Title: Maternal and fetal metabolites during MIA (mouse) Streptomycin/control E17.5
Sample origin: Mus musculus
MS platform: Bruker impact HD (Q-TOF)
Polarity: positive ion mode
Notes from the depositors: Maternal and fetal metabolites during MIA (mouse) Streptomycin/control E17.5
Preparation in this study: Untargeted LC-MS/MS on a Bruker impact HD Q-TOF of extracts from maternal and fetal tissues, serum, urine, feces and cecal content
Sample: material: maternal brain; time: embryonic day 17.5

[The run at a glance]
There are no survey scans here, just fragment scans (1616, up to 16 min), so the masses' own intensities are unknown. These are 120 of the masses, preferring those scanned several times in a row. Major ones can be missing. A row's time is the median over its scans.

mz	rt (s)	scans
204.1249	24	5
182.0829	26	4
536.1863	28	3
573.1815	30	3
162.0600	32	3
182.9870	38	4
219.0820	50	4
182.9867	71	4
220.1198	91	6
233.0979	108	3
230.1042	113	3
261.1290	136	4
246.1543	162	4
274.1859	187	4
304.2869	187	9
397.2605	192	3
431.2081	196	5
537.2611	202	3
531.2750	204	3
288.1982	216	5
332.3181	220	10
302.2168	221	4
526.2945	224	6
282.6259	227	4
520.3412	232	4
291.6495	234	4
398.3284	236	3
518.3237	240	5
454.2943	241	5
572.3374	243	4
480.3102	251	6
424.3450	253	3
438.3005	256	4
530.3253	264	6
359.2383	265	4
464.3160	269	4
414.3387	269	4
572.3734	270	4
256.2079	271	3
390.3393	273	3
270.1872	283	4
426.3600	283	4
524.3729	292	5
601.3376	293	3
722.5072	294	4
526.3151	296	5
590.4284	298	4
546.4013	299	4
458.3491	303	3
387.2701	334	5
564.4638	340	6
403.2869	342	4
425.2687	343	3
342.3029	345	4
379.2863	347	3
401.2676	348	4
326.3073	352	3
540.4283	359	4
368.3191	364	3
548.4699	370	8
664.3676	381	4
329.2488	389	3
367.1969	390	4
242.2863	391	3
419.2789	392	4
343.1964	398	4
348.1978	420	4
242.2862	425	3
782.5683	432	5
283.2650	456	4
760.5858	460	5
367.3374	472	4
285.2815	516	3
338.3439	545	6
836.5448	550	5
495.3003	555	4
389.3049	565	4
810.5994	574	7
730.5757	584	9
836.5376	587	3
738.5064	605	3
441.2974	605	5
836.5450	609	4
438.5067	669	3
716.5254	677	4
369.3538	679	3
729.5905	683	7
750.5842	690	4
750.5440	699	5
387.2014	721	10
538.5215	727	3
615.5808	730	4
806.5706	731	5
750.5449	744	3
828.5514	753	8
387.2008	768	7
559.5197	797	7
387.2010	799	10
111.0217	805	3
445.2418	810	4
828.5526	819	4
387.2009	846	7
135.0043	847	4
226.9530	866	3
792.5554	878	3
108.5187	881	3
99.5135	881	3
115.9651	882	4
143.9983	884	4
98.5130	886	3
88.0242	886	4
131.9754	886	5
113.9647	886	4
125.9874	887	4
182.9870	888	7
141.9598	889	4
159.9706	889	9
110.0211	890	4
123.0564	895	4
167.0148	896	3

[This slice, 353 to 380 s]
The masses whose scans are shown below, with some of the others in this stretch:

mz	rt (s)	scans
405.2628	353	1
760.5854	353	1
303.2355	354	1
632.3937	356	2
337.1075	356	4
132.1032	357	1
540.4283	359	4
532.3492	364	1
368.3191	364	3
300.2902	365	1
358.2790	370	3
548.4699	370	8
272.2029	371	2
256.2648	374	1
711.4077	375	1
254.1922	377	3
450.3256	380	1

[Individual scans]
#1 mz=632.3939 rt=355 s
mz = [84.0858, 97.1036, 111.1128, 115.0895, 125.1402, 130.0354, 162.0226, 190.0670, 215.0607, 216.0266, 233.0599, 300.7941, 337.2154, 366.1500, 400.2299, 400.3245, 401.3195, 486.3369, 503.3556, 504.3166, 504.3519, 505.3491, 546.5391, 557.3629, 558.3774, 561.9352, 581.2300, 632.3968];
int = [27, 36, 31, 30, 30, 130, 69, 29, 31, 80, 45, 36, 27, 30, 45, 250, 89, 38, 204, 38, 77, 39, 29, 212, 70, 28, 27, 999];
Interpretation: C31H58N3O8S+; most likely C31H57N3O8S as [M+H]+. No structure assigned. Confidence 0.87. Likely class: Carboxylic acids and derivatives. A better scan would help confirm this.
Chance of each structure for C31H57N3O8S [M+H]+: CCCCCCCCCCCCCCCCCCOC(=O)CCSCC(NC(=O)CCC(N)C(=O)O)C(=O)NCC(=O)O (in silico) (0.18); something else (0.82)
Annotated peaks: m/z 162.0226 C5H8NO3S+; m/z 216.0266 C6H6N3O6+; m/z 400.2299 C19H34N3O4S+; m/z 503.3556 C26H51N2O5S+; m/z 557.3629 C29H53N2O6S+ (loss of C2H5NO2); m/z 558.3774 C28H52N3O8+ (loss of C3H6S); m/z 632.3968 C31H58N3O8S+ precursor

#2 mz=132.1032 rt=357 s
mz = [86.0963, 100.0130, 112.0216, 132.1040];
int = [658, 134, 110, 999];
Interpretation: C6H14NO2+; most likely C6H13NO2 as [M+H]+. No structure assigned. Confidence 0.89. Likely class: Carboxylic acids and derivatives.
Chance of each structure for C6H13NO2 [M+H]+: Leucine, CC(C)CC(N)C(=O)O (0.24); Isoleucine, CCC(C)C(N)C(=O)O (0.04); something else (0.72)
Annotated peaks: m/z 86.0963 C5H12N+ (loss of CH2O2); m/z 132.1040 C6H14NO2+ precursor

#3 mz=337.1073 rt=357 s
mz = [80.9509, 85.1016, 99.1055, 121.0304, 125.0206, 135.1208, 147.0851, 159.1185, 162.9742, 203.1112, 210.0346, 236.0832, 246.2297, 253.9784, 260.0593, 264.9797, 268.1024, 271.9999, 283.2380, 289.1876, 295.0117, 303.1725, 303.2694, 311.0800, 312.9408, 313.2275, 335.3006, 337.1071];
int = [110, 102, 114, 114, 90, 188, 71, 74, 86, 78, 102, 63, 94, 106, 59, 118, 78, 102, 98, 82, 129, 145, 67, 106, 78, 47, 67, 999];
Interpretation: By mass alone: 159.1185 C12H15+, 85.1016 C6H13+. No confident formula. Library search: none.

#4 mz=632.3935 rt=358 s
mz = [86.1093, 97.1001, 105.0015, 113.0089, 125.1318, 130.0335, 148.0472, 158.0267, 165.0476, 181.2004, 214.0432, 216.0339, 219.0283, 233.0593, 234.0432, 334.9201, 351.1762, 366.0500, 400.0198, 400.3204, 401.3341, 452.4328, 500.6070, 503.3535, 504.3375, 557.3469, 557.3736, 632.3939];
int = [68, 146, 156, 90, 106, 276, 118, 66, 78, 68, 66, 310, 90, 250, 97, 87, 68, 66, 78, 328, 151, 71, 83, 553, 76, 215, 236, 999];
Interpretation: C31H58N3O8S+; most likely C31H57N3O8S as [M+H]+. No structure assigned. Confidence 0.83. Likely class: Carboxylic acids and derivatives. A better scan would help confirm this.
Chance of each structure for C31H57N3O8S [M+H]+: CCCCCCCCCCCCCCCCCCOC(=O)CCSCC(NC(=O)CCC(N)C(=O)O)C(=O)NCC(=O)O (in silico) (0.18); something else (0.82)
Annotated peaks: m/z 105.0015 C3H5O2S+; m/z 130.0335 C5H8NOS+; m/z 216.0339 C8H10NO4S+; m/z 351.1762 C14H27N2O8+; m/z 400.3204 C21H42N3O4+; m/z 452.4328 C29H58NS+; m/z 632.3939 C31H58N3O8S+ precursor

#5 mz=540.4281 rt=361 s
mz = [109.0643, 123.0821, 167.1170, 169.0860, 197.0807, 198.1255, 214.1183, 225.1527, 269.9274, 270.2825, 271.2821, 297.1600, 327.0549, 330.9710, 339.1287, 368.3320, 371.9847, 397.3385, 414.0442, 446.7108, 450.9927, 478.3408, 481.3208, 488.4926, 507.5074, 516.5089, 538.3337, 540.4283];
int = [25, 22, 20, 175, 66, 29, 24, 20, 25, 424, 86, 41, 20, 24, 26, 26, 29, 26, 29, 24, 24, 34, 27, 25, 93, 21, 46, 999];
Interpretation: Best ion formula, uncertain: C31H58NO6+. Confidence 0.55.
Annotated peaks: m/z 109.0643 C7H9O+; m/z 123.0821 C8H11O+; m/z 169.0860 C9H13O3+; m/z 270.2825 C17H36NO+; m/z 540.4283 C31H58NO6+ precursor

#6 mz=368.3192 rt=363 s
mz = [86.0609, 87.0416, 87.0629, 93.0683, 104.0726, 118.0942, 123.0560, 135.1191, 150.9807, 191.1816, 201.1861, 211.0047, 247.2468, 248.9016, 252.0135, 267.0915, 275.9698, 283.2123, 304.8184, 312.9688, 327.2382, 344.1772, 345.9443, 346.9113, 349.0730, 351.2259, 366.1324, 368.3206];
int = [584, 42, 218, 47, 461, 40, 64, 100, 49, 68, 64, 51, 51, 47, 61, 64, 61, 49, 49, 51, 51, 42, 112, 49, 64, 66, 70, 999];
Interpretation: A weak lead: FA 18:1 amide of gamma-aminobutyric acid, C22H41NO3, [M+H]+. Confidence 0.57.
Annotated peaks: m/z 86.0609 C4H8NO+; m/z 104.0726 C4H10NO2+; m/z 135.1191 C10H15+; m/z 191.1816 C14H23+; m/z 201.1861 C12H25O2+; m/z 368.3206 C22H42NO3+ precursor

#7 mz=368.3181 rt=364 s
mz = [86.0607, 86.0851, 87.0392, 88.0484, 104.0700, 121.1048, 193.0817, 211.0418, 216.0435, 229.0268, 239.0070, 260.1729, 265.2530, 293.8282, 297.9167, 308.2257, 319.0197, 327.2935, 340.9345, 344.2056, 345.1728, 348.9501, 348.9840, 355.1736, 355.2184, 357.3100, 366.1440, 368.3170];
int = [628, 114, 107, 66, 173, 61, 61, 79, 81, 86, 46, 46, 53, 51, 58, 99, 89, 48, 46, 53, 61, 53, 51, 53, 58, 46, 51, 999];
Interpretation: C22H42NO3+; most likely C22H41NO3 as [M+H]+. No structure assigned.

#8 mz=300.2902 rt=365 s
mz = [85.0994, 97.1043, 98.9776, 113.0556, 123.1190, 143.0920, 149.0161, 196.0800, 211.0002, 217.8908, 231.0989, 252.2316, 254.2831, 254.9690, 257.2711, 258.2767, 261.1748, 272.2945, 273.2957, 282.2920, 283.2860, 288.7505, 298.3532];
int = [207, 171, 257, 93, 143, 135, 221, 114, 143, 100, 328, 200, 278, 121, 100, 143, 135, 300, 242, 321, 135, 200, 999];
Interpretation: Best ion formula, uncertain: C18H38NO2+.

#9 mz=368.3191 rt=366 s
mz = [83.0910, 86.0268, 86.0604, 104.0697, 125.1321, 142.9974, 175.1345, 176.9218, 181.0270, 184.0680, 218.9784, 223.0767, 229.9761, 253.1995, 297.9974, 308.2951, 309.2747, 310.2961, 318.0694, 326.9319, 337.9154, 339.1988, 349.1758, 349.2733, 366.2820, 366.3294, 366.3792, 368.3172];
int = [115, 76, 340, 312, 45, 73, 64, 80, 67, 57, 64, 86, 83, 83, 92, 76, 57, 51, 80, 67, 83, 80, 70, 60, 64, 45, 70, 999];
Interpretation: The ion is C22H42NO3+. A better scan would help confirm this.

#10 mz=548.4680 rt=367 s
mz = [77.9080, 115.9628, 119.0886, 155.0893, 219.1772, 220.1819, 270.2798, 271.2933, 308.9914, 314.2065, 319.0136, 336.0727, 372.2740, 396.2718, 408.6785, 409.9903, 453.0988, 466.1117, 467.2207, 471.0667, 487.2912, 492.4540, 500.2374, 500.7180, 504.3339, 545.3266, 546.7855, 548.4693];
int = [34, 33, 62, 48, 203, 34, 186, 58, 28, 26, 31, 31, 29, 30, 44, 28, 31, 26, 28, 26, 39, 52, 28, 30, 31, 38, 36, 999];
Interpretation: Best ion formula, uncertain: C34H62NO4+.

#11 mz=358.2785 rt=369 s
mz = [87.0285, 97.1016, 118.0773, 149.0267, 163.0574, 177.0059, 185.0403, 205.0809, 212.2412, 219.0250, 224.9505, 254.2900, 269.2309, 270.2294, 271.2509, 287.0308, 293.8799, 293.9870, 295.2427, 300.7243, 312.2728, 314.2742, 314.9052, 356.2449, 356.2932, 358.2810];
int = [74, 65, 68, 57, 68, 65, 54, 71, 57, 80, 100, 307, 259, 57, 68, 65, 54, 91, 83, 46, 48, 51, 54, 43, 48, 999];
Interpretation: Mass differences fit CH2O2 to 312.2728. By mass alone: 97.1016 C7H13+. No confident formula. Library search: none.

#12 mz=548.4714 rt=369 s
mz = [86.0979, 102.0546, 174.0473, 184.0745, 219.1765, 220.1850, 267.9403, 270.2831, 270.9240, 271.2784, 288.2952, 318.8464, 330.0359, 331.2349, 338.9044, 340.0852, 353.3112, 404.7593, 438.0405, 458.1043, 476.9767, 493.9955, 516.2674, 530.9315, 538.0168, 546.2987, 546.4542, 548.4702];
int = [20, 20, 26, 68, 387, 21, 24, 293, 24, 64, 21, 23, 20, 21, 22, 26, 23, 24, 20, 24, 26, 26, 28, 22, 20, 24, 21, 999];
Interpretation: By mass alone: 102.0546 C4H8NO2+, 86.0979 C5H12N+. Formula candidates: C34H62NO4+ 0.25. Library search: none.

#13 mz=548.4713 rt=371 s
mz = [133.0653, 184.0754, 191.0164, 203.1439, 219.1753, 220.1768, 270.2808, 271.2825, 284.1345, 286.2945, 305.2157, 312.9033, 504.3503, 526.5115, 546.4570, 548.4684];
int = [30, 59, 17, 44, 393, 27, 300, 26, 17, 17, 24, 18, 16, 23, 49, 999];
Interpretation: Formula candidates: C31H66NO4S+ 0.12. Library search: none.

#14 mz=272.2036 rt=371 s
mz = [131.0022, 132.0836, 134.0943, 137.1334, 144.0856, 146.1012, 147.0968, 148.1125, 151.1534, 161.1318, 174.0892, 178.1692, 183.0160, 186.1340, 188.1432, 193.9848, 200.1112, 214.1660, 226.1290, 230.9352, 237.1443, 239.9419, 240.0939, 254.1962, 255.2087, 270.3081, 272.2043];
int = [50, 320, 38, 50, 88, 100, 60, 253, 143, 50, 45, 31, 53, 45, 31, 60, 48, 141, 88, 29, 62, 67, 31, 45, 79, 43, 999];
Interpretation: Best ion formula, uncertain: C18H26NO+. A better scan would help confirm this.

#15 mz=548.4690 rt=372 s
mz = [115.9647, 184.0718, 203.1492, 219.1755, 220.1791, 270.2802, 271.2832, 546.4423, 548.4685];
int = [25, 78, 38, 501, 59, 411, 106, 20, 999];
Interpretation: Best ion formula, uncertain: C34H62NO4+. Confidence 0.54.
Annotated peaks: m/z 219.1755 C15H23O+; m/z 270.2802 C17H36NO+; m/z 548.4685 C34H62NO4+ precursor

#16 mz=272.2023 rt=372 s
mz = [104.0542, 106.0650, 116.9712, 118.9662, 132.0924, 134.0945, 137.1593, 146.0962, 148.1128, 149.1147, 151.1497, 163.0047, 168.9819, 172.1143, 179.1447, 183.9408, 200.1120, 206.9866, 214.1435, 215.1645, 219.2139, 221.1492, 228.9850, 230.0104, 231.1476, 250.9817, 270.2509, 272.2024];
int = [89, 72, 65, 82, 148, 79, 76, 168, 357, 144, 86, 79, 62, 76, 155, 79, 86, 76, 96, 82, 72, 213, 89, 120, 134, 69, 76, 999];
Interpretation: Best ion formula, uncertain: C18H26NO+.

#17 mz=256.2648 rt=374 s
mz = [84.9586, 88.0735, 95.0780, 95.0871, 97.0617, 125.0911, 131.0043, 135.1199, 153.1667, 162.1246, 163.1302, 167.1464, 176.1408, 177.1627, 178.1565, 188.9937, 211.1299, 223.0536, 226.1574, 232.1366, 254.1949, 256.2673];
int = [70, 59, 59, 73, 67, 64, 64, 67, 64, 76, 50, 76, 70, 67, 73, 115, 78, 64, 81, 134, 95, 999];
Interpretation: Best ion formula, uncertain: C16H34NO+. A better scan would help confirm this.

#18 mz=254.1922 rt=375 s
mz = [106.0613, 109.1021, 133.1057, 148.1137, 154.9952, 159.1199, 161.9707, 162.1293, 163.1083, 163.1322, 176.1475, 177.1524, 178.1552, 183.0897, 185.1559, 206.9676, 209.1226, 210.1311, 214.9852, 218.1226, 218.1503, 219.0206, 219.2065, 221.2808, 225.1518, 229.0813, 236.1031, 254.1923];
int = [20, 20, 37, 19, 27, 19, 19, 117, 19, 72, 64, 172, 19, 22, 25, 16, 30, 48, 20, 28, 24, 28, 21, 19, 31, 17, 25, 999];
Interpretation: Mass differences fit C6H6 to 176.1475. By mass alone: 162.1293 C11H16N+, 148.1137 C10H14N+, 109.1021 C8H13+. No confident formula. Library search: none.

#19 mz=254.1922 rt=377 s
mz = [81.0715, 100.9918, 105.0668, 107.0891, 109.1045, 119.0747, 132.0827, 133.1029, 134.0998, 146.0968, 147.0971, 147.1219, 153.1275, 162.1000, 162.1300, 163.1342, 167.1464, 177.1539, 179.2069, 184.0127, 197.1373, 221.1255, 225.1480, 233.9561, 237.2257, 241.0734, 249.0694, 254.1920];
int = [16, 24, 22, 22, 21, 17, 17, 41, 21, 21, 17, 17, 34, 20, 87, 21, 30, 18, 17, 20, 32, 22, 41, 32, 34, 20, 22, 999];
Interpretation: By mass alone: 162.1300 C11H16N+, 133.1029 C10H13+, 132.0827 C9H10N+, 81.0715 C6H9+. No confident formula. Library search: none.

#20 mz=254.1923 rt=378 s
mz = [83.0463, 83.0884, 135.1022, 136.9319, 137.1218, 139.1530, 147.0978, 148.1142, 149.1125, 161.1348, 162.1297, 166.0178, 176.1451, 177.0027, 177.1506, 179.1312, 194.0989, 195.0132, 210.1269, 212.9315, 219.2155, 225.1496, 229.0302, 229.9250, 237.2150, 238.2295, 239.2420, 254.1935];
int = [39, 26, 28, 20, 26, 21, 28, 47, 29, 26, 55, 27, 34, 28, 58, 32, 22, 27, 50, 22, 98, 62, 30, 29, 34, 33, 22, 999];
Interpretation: Mass differences fit C6H6 to 176.1451. By mass alone: 162.1297 C11H16N+, 161.1348 C12H17+, 148.1142 C10H14N+. No confident formula. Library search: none.

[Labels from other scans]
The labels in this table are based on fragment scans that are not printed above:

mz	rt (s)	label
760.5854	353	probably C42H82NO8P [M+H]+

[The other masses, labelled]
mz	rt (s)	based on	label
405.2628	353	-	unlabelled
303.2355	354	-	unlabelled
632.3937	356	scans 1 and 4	probably C31H57N3O8S [M+H]+
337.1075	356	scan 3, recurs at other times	unlabelled (perhaps background, or a peak's tail)
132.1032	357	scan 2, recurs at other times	probably C6H13NO2 [M+H]+ (perhaps background, or a peak's tail)
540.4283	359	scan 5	tentatively C31H58NO6+
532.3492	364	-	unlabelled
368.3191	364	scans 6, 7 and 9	tentatively FA 18:1 amide of gamma-aminobutyric acid, C22H41NO3 [M+H]+
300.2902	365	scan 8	tentatively C18H38NO2+
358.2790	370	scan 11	unlabelled
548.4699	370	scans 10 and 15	tentatively C34H62NO4+
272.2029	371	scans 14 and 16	tentatively C18H26NO+
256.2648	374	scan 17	tentatively C16H34NO+
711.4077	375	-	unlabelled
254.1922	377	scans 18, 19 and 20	unlabelled
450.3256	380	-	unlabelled